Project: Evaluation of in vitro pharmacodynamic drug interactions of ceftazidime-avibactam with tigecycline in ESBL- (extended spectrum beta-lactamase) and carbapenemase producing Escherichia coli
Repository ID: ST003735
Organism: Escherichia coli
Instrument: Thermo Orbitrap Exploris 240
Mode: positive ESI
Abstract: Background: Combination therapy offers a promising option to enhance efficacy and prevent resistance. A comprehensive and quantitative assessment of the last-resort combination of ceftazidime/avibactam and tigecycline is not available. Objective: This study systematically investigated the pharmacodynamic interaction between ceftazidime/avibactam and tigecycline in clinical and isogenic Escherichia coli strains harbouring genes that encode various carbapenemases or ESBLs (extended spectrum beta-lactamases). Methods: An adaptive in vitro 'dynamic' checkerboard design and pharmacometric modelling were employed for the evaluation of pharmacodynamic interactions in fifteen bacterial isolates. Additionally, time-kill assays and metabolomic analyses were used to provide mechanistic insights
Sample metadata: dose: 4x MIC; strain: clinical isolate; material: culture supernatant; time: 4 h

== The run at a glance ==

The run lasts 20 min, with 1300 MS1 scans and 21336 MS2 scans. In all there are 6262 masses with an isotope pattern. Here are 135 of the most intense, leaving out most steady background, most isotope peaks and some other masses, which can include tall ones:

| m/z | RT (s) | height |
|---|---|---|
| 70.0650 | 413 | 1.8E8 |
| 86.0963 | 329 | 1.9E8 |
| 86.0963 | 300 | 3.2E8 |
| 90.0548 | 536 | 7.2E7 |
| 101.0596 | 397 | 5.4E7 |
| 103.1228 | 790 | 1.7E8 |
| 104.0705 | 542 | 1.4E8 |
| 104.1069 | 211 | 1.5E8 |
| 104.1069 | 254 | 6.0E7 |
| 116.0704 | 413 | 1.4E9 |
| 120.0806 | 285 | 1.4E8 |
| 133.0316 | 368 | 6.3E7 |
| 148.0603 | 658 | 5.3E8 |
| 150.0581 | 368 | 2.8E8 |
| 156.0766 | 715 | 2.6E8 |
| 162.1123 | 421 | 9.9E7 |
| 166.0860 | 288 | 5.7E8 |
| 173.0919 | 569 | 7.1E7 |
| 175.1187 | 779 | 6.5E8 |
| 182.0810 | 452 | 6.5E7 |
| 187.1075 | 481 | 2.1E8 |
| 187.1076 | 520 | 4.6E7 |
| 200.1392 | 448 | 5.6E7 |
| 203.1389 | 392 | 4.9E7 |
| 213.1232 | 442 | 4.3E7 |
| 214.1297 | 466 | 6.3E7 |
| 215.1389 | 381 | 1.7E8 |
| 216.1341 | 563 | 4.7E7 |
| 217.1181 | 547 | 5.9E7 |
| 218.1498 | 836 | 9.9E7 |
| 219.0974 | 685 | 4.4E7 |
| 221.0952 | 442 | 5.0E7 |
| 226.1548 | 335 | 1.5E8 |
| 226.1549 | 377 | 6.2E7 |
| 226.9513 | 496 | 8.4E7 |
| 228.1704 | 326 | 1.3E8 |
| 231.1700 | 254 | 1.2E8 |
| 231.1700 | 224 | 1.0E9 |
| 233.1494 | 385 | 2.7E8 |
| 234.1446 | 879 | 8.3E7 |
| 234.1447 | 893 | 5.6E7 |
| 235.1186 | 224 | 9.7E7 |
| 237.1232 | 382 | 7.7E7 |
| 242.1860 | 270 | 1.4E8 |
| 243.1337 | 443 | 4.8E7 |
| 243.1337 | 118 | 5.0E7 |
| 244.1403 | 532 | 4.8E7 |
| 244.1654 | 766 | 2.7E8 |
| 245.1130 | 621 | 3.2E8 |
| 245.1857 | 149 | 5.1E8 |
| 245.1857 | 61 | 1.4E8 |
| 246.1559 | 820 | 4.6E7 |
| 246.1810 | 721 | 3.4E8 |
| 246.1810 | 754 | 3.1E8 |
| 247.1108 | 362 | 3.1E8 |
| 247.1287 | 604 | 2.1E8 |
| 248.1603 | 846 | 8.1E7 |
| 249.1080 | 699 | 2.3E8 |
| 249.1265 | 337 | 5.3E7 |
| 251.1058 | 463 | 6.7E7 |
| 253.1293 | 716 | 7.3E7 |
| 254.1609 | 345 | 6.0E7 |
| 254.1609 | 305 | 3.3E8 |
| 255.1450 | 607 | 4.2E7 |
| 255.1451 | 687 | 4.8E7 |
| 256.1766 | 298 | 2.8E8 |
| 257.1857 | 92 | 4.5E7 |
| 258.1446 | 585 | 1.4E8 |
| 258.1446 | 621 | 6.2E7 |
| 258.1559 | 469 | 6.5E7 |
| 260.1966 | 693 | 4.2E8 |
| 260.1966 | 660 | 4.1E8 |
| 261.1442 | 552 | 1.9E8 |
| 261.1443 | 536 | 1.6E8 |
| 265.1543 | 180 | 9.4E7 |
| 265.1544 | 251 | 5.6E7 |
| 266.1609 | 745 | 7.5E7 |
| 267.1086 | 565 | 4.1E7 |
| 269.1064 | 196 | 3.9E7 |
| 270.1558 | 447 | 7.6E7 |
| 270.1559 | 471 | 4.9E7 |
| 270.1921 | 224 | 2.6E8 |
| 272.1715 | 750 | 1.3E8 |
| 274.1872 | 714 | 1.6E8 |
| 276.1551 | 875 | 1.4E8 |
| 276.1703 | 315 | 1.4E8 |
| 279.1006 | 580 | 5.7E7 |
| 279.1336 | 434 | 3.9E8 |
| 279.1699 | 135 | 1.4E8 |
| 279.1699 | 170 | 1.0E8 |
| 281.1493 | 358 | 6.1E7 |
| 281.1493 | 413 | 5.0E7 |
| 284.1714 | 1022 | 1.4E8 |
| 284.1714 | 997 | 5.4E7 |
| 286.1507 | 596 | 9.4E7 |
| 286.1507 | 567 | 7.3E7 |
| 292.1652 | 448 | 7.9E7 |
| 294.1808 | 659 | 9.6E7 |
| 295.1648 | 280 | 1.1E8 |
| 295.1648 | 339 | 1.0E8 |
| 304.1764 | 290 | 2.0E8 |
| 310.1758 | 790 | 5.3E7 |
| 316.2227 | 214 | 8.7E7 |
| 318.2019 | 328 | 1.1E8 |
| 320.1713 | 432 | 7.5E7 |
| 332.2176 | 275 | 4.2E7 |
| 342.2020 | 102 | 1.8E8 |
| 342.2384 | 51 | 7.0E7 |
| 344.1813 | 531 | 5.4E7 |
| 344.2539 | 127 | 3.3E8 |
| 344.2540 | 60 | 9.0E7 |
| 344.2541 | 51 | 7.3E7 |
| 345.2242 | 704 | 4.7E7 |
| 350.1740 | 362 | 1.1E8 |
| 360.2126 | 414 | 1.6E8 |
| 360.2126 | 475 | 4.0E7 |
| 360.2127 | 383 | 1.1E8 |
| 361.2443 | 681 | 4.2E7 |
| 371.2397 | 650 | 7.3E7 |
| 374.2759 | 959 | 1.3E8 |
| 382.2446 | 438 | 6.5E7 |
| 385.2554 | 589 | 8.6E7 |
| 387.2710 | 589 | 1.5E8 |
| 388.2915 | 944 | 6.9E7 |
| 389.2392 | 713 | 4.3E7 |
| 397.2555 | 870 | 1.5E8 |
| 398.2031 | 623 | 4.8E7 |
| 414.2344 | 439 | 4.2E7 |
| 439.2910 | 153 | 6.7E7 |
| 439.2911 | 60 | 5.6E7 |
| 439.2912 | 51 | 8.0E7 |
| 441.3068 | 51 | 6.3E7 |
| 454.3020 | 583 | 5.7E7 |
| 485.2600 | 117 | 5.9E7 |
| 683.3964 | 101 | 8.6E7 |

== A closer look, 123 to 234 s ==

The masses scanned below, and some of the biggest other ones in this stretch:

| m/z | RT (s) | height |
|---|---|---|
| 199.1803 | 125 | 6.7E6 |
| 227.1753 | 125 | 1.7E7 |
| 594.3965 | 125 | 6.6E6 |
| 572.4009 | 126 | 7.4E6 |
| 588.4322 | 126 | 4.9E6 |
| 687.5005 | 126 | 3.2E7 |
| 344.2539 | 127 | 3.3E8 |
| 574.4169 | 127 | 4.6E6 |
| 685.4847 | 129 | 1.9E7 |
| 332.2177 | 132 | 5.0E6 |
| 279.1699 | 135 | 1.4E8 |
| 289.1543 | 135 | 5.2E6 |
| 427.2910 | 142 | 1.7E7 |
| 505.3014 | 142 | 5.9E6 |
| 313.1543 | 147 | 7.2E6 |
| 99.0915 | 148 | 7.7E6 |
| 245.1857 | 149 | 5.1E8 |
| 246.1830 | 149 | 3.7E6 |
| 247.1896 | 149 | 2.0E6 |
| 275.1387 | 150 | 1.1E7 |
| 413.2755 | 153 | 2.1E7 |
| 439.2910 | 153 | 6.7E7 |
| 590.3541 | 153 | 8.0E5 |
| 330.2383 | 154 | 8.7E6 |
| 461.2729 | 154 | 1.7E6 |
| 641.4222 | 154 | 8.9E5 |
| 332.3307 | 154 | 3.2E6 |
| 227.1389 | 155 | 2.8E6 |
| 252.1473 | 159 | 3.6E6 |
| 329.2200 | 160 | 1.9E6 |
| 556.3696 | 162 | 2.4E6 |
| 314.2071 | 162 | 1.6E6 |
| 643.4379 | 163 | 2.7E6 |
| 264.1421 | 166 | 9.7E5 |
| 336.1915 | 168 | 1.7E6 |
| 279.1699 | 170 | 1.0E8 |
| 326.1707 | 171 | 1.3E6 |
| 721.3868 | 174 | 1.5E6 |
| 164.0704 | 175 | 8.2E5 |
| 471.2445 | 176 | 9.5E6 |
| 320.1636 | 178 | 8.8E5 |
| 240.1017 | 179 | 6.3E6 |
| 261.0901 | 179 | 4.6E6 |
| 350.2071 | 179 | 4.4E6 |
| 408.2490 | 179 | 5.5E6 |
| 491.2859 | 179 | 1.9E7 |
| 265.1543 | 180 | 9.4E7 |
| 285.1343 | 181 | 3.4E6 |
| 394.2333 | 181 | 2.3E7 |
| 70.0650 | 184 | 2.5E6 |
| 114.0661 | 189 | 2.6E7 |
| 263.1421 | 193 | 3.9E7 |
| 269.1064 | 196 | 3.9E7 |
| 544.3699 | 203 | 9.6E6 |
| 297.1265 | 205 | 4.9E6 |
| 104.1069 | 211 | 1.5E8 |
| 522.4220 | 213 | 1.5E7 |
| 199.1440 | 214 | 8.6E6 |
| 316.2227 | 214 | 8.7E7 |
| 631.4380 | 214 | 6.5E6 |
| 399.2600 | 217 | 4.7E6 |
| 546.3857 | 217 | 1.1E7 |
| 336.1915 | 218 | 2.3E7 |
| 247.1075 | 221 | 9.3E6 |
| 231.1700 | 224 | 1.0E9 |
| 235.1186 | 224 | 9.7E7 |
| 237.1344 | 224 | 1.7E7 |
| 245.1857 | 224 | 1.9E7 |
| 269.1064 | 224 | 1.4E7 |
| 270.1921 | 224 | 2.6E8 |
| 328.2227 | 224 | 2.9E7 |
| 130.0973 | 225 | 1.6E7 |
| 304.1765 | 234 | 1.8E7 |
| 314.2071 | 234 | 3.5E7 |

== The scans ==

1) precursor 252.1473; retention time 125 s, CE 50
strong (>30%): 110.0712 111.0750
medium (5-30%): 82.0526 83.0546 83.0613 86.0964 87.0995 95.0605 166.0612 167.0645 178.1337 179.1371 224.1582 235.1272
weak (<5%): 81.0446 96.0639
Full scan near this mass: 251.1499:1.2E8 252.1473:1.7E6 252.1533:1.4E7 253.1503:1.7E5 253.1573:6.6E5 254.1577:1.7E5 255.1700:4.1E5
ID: By mass alone: 110.0712 C5H8N3+, 95.0605 C5H7N2+, 86.0964 C5H12N+. Often a marker: 110.0712 (histidine immonium), 86.0964 (leucine or isoleucine immonium); isomers are possible. No formula scored well. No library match. The spectrum may be mixed.

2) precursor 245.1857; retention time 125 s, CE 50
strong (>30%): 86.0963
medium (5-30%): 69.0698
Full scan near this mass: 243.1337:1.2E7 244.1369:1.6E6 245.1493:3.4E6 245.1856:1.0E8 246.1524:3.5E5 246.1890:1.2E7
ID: C12H25N2O3+; most likely C12H24N2O3 as [M+H]+. No structure assigned. Likely class: Carboxylic acids and derivatives.
Possible structures for C12H24N2O3 [M+H]+ (probability): Isoleucylisoleucine, CCC(C)C(N)C(=O)NC(C(=O)O)C(C)CC: 6% | Leucylleucine, CC(C)CC(N)C(=O)NC(CC(C)C)C(=O)O: 5% | H-Leu-Ile-OH, CCC(C)C(NC(=O)C(N)CC(C)C)C(=O)O: 5% | H-Ile-Leu-OH, CCC(C)C(N)C(=O)NC(CC(C)C)C(=O)O: 4% | other: 80%
Peak formulas, by exact mass: 69.0698 = C5H9+ | 86.0963 = C5H12N+

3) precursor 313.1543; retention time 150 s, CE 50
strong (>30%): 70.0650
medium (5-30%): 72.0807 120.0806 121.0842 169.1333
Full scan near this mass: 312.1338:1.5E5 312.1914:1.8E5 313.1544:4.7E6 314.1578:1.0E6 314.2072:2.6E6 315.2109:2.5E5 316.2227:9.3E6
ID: [M+H]+ of C18H20N2O3; a weak lead is Phe-Phe, NC(Cc1ccccc1)C(=O)NC(Cc1ccccc1)C(=O)O or something close to it. Likely class: Carboxylic acids and derivatives.
Peak formulas, by exact mass: 70.0650 = C4H8N+ | 72.0807 = C4H10N+ | 120.0806 = C8H10N+

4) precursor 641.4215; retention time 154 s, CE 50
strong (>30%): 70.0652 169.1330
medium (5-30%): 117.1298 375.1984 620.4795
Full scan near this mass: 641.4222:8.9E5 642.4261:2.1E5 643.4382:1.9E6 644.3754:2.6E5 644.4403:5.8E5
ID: By mass alone: 169.1330 C9H17N2O+, 70.0652 C4H8N+. Often a marker: 70.0652 (proline immonium); isomers are possible. No formula scored well. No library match.

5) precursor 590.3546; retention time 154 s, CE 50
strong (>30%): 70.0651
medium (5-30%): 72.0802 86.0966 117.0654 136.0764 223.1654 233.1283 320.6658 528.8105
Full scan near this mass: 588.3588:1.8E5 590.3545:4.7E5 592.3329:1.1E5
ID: By mass alone: 117.0654 C4H9N2O2+, 86.0966 C5H12N+, 70.0651 C4H8N+. Often a marker: 86.0966 (leucine or isoleucine immonium), 70.0651 (proline immonium); isomers are possible. No formula scored well. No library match.

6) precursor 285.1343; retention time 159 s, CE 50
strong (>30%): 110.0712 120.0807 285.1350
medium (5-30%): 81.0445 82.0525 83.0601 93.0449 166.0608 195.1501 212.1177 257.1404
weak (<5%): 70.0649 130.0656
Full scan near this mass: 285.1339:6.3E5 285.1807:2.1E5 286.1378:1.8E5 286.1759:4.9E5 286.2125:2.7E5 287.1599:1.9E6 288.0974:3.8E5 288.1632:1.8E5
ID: Likely CYCLO(-HIS-PHE), O=C1NC(Cc2cnc[nH]2)C(=O)NC1Cc1ccccc1 or a close isomer (C15H16N4O2, [M+H]+). Likely class: Carboxylic acids and derivatives.
Peak formulas, by exact mass: 70.0649 = C4H8N+ | 81.0445 = C4H5N2+ | 83.0601 = C4H7N2+ | 93.0449 = C5H5N2+ | 110.0712 = C5H8N3+ | 120.0807 = C8H10N+ | 130.0656 = C9H8N+ | 166.0608 = C7H8N3O2+ | 212.1177 = C13H14N3+ | 257.1404 = C14H17N4O+ | 285.1350 = precursor

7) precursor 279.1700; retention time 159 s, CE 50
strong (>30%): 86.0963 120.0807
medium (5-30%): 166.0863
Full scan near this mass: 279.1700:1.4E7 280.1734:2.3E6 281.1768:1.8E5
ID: [M+H]+ of C15H22N2O3; a weak lead is H-Leu-Phe-OH, CC(C)CC(N)C(=O)NC(Cc1ccccc1)C(=O)O or something close to it. Likely class: Carboxylic acids and derivatives.
Peak formulas, by exact mass: 86.0963 = C5H12N+ | 120.0807 = C8H10N+ | 166.0863 = C9H12NO2+

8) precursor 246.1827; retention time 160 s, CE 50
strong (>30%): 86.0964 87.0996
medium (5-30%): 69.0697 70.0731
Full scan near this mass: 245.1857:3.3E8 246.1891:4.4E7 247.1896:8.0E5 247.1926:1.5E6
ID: By mass alone: 86.0964 C5H12N+, 69.0697 C5H9+. Often a marker: 86.0964 (leucine or isoleucine immonium); isomers are possible. No formula scored well. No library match. The spectrum may be mixed.

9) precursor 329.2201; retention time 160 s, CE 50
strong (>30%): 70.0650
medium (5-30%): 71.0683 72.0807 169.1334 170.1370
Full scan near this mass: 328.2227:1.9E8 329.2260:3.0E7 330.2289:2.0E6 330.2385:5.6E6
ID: By mass alone: 169.1334 C9H17N2O+, 72.0807 C4H10N+, 70.0650 C4H8N+. Often a marker: 70.0650 (proline immonium); isomers are possible. No formula scored well. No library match. The spectrum may be mixed.

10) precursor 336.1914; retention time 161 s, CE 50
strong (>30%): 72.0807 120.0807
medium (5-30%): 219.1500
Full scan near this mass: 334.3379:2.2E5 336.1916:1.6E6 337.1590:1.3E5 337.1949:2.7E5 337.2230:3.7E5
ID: C17H26N3O4+; most likely C17H25N3O4 as [M+H]+. No structure assigned.
Peak formulas, by exact mass: 72.0807 = C4H10N+ | 120.0807 = C8H10N+ | 219.1500 = C13H19N2O+

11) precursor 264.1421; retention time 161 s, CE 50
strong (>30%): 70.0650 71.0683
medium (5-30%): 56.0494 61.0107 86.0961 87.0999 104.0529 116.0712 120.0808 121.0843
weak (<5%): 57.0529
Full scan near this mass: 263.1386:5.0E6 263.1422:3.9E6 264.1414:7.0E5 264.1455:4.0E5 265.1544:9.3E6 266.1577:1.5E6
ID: C14H19N2O3+; most likely C14H18N2O3 as [M+H]+. No structure assigned. The selected precursor is its M+1 isotope peak.

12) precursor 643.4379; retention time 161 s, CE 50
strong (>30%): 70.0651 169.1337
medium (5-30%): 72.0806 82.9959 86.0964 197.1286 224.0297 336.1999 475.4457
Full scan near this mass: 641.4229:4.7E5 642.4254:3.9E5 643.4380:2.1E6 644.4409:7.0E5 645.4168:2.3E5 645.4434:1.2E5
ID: Ion formula probably C31H59N6O8+.
Peak formulas, by exact mass: 70.0651 = C4H8N+ | 72.0806 = C4H10N+ | 86.0964 = C5H12N+ | 169.1337 = C9H17N2O+ | 197.1286 = C10H17N2O2+ | 224.0297 = C8H6N3O5+

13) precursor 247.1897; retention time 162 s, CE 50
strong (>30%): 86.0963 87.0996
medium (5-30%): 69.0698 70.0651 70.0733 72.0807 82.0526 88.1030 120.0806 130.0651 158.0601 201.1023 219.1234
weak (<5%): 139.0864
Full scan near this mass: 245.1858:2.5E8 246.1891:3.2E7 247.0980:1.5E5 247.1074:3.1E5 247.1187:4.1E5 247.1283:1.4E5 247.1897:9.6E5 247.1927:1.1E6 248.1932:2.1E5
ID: By mass alone: 120.0806 C8H10N+, 86.0963 C5H12N+, 72.0807 C4H10N+, 70.0651 C4H8N+, 69.0698 C5H9+. Often a marker: 120.0806 (phenylalanine immonium), 86.0963 (leucine or isoleucine immonium); isomers are possible. No formula scored well. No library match. The spectrum may be mixed.

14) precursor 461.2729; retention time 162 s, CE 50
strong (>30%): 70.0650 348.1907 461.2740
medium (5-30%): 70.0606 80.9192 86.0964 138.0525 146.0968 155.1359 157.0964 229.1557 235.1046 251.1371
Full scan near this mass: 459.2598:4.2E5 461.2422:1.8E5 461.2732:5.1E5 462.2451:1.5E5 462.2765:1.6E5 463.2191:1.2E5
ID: Ion formula probably C22H38N4NaO5+.
Peak formulas, by exact mass: 70.0650 = C4H8N+ | 86.0964 = C5H12N+ | 138.0525 = C5H9NNaO2+ | 146.0968 = C10H12N+ | 157.0964 = C7H13N2O2+ | 229.1557 = C14H22NaO+ | 235.1046 = C10H16N2NaO3+ | 251.1371 = C11H20N2NaO3+ | 461.2740 = precursor

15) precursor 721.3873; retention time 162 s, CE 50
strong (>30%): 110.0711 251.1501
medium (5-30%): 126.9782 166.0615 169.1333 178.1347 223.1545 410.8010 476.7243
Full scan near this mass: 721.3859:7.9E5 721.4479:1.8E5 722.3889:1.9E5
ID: By mass alone: 169.1333 C9H17N2O+, 110.0711 C5H8N3+. Often a marker: 110.0711 (histidine immonium); isomers are possible. No formula scored well. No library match.

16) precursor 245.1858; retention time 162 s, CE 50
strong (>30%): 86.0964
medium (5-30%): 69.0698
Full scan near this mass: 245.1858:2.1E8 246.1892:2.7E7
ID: C12H25N2O3+; most likely C12H24N2O3 as [M+H]+. No structure assigned. Likely class: Carboxylic acids and derivatives.
Possible structures for C12H24N2O3 [M+H]+ (probability): Isoleucylisoleucine, CCC(C)C(N)C(=O)NC(C(=O)O)C(C)CC: 6% | Leucylleucine, CC(C)CC(N)C(=O)NC(CC(C)C)C(=O)O: 5% | H-Leu-Ile-OH, CCC(C)C(NC(=O)C(N)CC(C)C)C(=O)O: 5% | H-Ile-Leu-OH, CCC(C)C(N)C(=O)NC(CC(C)C)C(=O)O: 4% | other: 80%
Peak formulas, by exact mass: 69.0698 = C5H9+ | 86.0964 = C5H12N+

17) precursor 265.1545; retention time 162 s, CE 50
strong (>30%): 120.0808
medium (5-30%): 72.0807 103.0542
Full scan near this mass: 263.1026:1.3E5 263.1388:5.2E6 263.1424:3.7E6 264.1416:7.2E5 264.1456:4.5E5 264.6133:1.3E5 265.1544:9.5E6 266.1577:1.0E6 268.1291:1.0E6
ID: Likely Phenylalanylvaline, CC(C)C(NC(=O)C(N)Cc1ccccc1)C(=O)O or a close isomer (C14H20N2O3, [M+H]+). Likely class: Carboxylic acids and derivatives.
Peak formulas, by exact mass: 72.0807 = C4H10N+ | 103.0542 = C8H7+ | 120.0808 = C8H10N+

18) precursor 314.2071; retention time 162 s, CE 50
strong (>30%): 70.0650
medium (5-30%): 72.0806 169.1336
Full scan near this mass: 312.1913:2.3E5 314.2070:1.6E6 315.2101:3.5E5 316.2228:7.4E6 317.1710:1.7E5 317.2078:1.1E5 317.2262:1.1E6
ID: [M+H]+ of C15H27N3O4; a weak lead is Pro-Val-Val, CC(C)C(NC(=O)C(NC(=O)C1CCCN1)C(C)C)C(=O)O or something close to it.
Peak formulas, by exact mass: 70.0650 = C4H8N+ | 72.0806 = C4H10N+ | 169.1336 = C9H17N2O+

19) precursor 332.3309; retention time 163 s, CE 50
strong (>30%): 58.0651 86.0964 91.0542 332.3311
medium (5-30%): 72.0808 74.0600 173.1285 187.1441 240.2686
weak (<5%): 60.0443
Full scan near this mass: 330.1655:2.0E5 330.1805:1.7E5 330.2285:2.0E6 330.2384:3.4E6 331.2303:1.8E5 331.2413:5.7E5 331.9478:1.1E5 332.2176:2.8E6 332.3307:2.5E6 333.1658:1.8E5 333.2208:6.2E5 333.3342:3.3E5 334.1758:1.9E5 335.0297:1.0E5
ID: Likely Benzyl-dimethyl-tetradecylammonium, CCCCCCCCCCCCCC[N+](C)(C)Cc1ccccc1 or a close isomer (C23H42N, [M]+). Likely class: Benzene and substituted derivatives. The spectrum may be mixed.
Peak formulas, by exact mass: 58.0651 = C3H8N+ | 72.0808 = C4H10N+ | 86.0964 = C5H12N+ | 91.0542 = C7H7+ | 240.2686 = C16H34N+ | 332.3311 = precursor

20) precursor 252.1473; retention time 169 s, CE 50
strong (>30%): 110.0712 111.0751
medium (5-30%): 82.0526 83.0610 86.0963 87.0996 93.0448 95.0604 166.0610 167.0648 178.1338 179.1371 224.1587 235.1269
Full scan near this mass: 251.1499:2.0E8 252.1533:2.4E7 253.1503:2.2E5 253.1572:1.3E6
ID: By mass alone: 110.0712 C5H8N3+, 95.0604 C5H7N2+, 93.0448 C5H5N2+, 86.0963 C5H12N+. Often a marker: 110.0712 (histidine immonium), 86.0963 (leucine or isoleucine immonium); isomers are possible. No formula scored well. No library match. The spectrum may be mixed.

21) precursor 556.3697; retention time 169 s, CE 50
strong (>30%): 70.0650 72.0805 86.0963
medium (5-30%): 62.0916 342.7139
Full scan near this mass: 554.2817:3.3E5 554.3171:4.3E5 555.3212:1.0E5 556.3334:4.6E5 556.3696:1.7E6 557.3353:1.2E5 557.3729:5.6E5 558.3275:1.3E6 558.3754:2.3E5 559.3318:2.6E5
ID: Ion formula probably C27H50N5O7+. A better scan would help confirm this.
Peak formulas, by exact mass: 70.0650 = C4H8N+ | 72.0805 = C4H10N+ | 86.0963 = C5H12N+

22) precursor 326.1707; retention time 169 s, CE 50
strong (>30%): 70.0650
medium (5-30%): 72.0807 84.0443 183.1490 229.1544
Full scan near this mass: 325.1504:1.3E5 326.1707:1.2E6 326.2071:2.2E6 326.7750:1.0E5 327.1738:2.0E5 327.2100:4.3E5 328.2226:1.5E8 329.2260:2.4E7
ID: C15H24N3O5+; most likely C15H23N3O5 as [M+H]+. No structure assigned. The spectrum may be mixed.
Possible structures for C15H23N3O5 [M+H]+ (probability): CC(C)C(NC(=O)C1CCCN1C(=O)C1CCC(=O)N1)C(=O)O (in silico): 10% | other: 90%
Peak formulas, by exact mass: 70.0650 = C4H8N+ | 72.0807 = C4H10N+ | 84.0443 = C4H6NO+ | 183.1490 = C10H19N2O+ | 229.1544 = C11H21N2O3+

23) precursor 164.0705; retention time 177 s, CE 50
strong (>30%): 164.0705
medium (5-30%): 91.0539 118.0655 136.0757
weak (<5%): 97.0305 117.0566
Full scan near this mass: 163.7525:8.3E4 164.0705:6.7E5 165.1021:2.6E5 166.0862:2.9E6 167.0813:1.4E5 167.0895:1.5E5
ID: Composition C9H10NO2+; not identified further. Likely class: Pyridines and derivatives.
Peak formulas, by exact mass: 91.0539 = C7H7+ | 117.0566 = C8H7N+• | 118.0655 = C8H8N+ | 136.0757 = C8H10NO+ | 164.0705 = precursor

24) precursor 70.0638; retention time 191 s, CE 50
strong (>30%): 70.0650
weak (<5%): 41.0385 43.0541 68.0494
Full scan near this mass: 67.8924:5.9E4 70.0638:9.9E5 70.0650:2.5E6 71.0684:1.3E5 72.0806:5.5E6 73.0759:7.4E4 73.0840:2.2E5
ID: Ion formula probably C4H8N+.
Peak formulas, by exact mass: 41.0385 = C3H5+ | 43.0541 = C3H7+ | 70.0650 = precursor

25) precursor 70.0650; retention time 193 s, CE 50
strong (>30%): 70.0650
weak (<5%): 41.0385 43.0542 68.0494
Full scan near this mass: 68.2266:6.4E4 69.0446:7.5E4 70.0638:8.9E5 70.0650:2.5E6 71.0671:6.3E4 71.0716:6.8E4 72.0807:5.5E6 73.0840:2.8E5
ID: Composition C4H8N+; not identified further. May be an in-source fragment.
Peak formulas, by exact mass: 41.0385 = C3H5+ | 43.0542 = C3H7+ | 70.0650 = precursor

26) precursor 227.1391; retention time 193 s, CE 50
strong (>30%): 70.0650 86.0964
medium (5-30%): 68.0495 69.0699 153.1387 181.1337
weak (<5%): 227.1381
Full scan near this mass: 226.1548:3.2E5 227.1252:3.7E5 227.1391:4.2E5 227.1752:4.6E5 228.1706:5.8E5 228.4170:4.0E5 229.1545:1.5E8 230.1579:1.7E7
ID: C11H19N2O3+; most likely C11H18N2O3 as [M+H]+. No structure assigned. Likely class: Carboxylic acids and derivatives. The spectrum may be mixed.
Possible structures for C11H18N2O3 [M+H]+ (probability): CCC(C)C1NC(=O)C2C(O)CCN2C1=O: 8% | CCC(C)C1NC(=O)C2CCC(O)N2C1=O: 5% | cyclo(2-Hydroxy-Pro-Leu), CC(C)CC1NC(=O)C2(O)CCCN2C1=O: 4% | Staphyloamide A, CCC(C)C1NC(=O)C2(O)CCCN2C1=O: 4% | CC(C)CC1NC(=O)C2C(O)CCN2C1=O: 3% | other: 76%
Peak formulas, by exact mass: 68.0495 = C4H6N+ | 69.0699 = C5H9+ | 70.0650 = C4H8N+ | 86.0964 = C5H12N+ | 153.1387 = C9H17N2+ | 181.1337 = C10H17N2O+ | 227.1381 = precursor

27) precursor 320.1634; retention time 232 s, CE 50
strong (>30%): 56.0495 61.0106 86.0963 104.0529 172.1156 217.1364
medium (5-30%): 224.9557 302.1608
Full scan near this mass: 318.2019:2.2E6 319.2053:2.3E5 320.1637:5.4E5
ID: C13H26N3O4S+; most likely C13H25N3O4S as [M+H]+. No structure assigned. Likely class: Carboxylic acids and derivatives.
Possible structures for C13H25N3O4S [M+H]+ (probability): Met-Ile-Gly, CCC(C)C(NC(=O)C(N)CCSC)C(=O)NCC(=O)O: 35% | Met-Leu-Gly, CSCCC(N)C(=O)NC(CC(C)C)C(=O)NCC(=O)O: 8% | other: 57%
Peak formulas, by exact mass: 56.0495 = C3H6N+ | 61.0106 = C2H5S+ | 86.0963 = C5H12N+ | 104.0529 = C4H10NS+ | 172.1156 = C9H18NS+ | 217.1364 = C10H21N2OS+

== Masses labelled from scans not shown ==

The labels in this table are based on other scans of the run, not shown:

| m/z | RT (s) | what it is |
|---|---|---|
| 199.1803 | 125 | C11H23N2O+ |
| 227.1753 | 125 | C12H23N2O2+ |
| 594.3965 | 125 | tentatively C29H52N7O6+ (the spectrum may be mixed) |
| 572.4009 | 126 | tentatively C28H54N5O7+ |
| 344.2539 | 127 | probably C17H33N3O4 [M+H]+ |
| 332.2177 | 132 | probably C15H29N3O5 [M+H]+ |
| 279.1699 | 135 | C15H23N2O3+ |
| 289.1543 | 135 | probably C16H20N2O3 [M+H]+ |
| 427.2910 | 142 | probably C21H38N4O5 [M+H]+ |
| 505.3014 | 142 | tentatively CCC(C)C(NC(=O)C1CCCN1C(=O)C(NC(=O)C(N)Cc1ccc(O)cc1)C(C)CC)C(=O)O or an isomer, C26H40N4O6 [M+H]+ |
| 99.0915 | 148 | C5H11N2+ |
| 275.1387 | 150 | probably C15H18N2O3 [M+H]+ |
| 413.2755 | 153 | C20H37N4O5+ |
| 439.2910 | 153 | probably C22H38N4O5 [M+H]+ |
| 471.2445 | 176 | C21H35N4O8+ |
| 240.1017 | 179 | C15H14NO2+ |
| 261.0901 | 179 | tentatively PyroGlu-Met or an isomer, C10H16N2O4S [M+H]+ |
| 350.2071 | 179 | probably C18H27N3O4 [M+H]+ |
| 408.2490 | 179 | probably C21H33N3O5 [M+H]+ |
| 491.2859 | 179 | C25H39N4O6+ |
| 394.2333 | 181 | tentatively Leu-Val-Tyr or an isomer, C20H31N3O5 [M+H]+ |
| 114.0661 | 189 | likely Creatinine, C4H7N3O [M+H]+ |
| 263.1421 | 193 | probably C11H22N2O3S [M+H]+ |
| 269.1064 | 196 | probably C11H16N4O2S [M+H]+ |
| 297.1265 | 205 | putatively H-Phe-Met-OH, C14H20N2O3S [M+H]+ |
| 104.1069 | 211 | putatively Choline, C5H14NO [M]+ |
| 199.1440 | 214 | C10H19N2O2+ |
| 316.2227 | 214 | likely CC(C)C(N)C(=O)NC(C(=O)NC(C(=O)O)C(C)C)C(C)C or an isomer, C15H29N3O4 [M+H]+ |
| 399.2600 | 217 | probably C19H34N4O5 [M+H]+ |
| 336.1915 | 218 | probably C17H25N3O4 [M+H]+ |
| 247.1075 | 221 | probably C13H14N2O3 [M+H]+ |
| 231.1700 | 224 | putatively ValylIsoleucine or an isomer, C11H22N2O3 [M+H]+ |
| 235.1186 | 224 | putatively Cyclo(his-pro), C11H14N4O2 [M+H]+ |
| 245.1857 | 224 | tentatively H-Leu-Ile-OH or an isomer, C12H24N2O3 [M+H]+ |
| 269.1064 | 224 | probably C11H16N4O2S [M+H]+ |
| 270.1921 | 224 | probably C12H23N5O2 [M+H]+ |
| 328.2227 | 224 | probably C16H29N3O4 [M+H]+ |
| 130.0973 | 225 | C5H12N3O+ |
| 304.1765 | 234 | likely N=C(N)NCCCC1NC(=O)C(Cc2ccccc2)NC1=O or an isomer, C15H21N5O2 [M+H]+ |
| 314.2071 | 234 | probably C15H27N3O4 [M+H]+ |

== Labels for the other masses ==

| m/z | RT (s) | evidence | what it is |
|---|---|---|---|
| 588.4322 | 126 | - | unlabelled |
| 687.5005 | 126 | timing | probably [2M+H]+ of the molecule that gives 344.2539 (C17H33N3O4) |
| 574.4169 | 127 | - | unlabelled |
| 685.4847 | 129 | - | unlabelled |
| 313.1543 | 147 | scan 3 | tentatively Phe-Phe or an isomer, C18H20N2O3 [M+H]+ |
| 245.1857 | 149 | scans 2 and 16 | probably C12H24N2O3 [M+H]+ |
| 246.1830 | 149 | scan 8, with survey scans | probably an isotope peak of 245.1857 |
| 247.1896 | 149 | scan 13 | unlabelled |
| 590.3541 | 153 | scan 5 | unlabelled |
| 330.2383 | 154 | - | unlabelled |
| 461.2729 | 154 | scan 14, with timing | probably [M+Na]+ of the molecule that gives 439.2910 (C22H38N4O5) |
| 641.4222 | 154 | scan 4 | unlabelled |
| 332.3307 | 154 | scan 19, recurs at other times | likely Benzyl-dimethyl-tetradecylammonium or an isomer, C23H42N [M]+ (the spectrum may be mixed), usually a lab contaminant (perhaps background, or a peak's tail) |
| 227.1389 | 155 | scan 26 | probably C11H18N2O3 [M+H]+ (the spectrum may be mixed) |
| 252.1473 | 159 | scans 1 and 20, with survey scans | probably an isotope peak of 251.1499 |
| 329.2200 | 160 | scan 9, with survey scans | probably an isotope peak of 328.2227 |
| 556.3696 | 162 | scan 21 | tentatively C27H50N5O7+ |
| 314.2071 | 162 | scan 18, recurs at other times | tentatively Pro-Val-Val or an isomer, C15H27N3O4 [M+H]+ (perhaps background, or a peak's tail) |
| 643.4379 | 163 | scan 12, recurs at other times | tentatively C31H59N6O8+ (perhaps background, or a peak's tail) |
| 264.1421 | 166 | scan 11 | perhaps an isotope peak of C14H19N2O3+ |
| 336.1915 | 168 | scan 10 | probably C17H25N3O4 [M+H]+ |
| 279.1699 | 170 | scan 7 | tentatively H-Leu-Phe-OH or an isomer, C15H22N2O3 [M+H]+ |
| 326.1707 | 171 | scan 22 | probably C15H23N3O5 [M+H]+ (the spectrum may be mixed) |
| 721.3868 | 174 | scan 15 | unlabelled |
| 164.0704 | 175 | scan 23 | C9H10NO2+ |
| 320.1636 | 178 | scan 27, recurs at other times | probably C13H25N3O4S [M+H]+ (perhaps background, or a peak's tail) |
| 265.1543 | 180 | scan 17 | likely Phenylalanylvaline or an isomer, C14H20N2O3 [M+H]+ |
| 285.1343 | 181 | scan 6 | likely CYCLO(-HIS-PHE) or an isomer, C15H16N4O2 [M+H]+ |
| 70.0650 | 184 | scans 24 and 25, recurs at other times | tentatively C4H8N+ (perhaps background, or a peak's tail) |
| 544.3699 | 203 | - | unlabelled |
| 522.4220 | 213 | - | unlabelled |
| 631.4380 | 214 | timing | probably [2M+H]+ of the molecule that gives 316.2227 (likely CC(C)C(N)C(=O)NC(C(=O)NC(C(=O)O)C(C)C)C(C)C or an isomer) |
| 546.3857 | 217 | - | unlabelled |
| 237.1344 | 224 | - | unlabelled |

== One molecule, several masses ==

- At 127 s, 2 masses probably come from one molecule, C17H33N3O4: 344.2539 [M+H]+ and 687.5005 [2M+H]+.
- At 153 s, 2 masses probably come from one molecule, C22H38N4O5: 439.2910 [M+H]+ and 461.2729 [M+Na]+.
- At 214 s, 2 masses probably come from one molecule, likely CC(C)C(N)C(=O)NC(C(=O)NC(C(=O)O)C(C)C)C(C)C or an isomer (C15H29N3O4): 316.2227 [M+H]+ and 631.4380 [2M+H]+.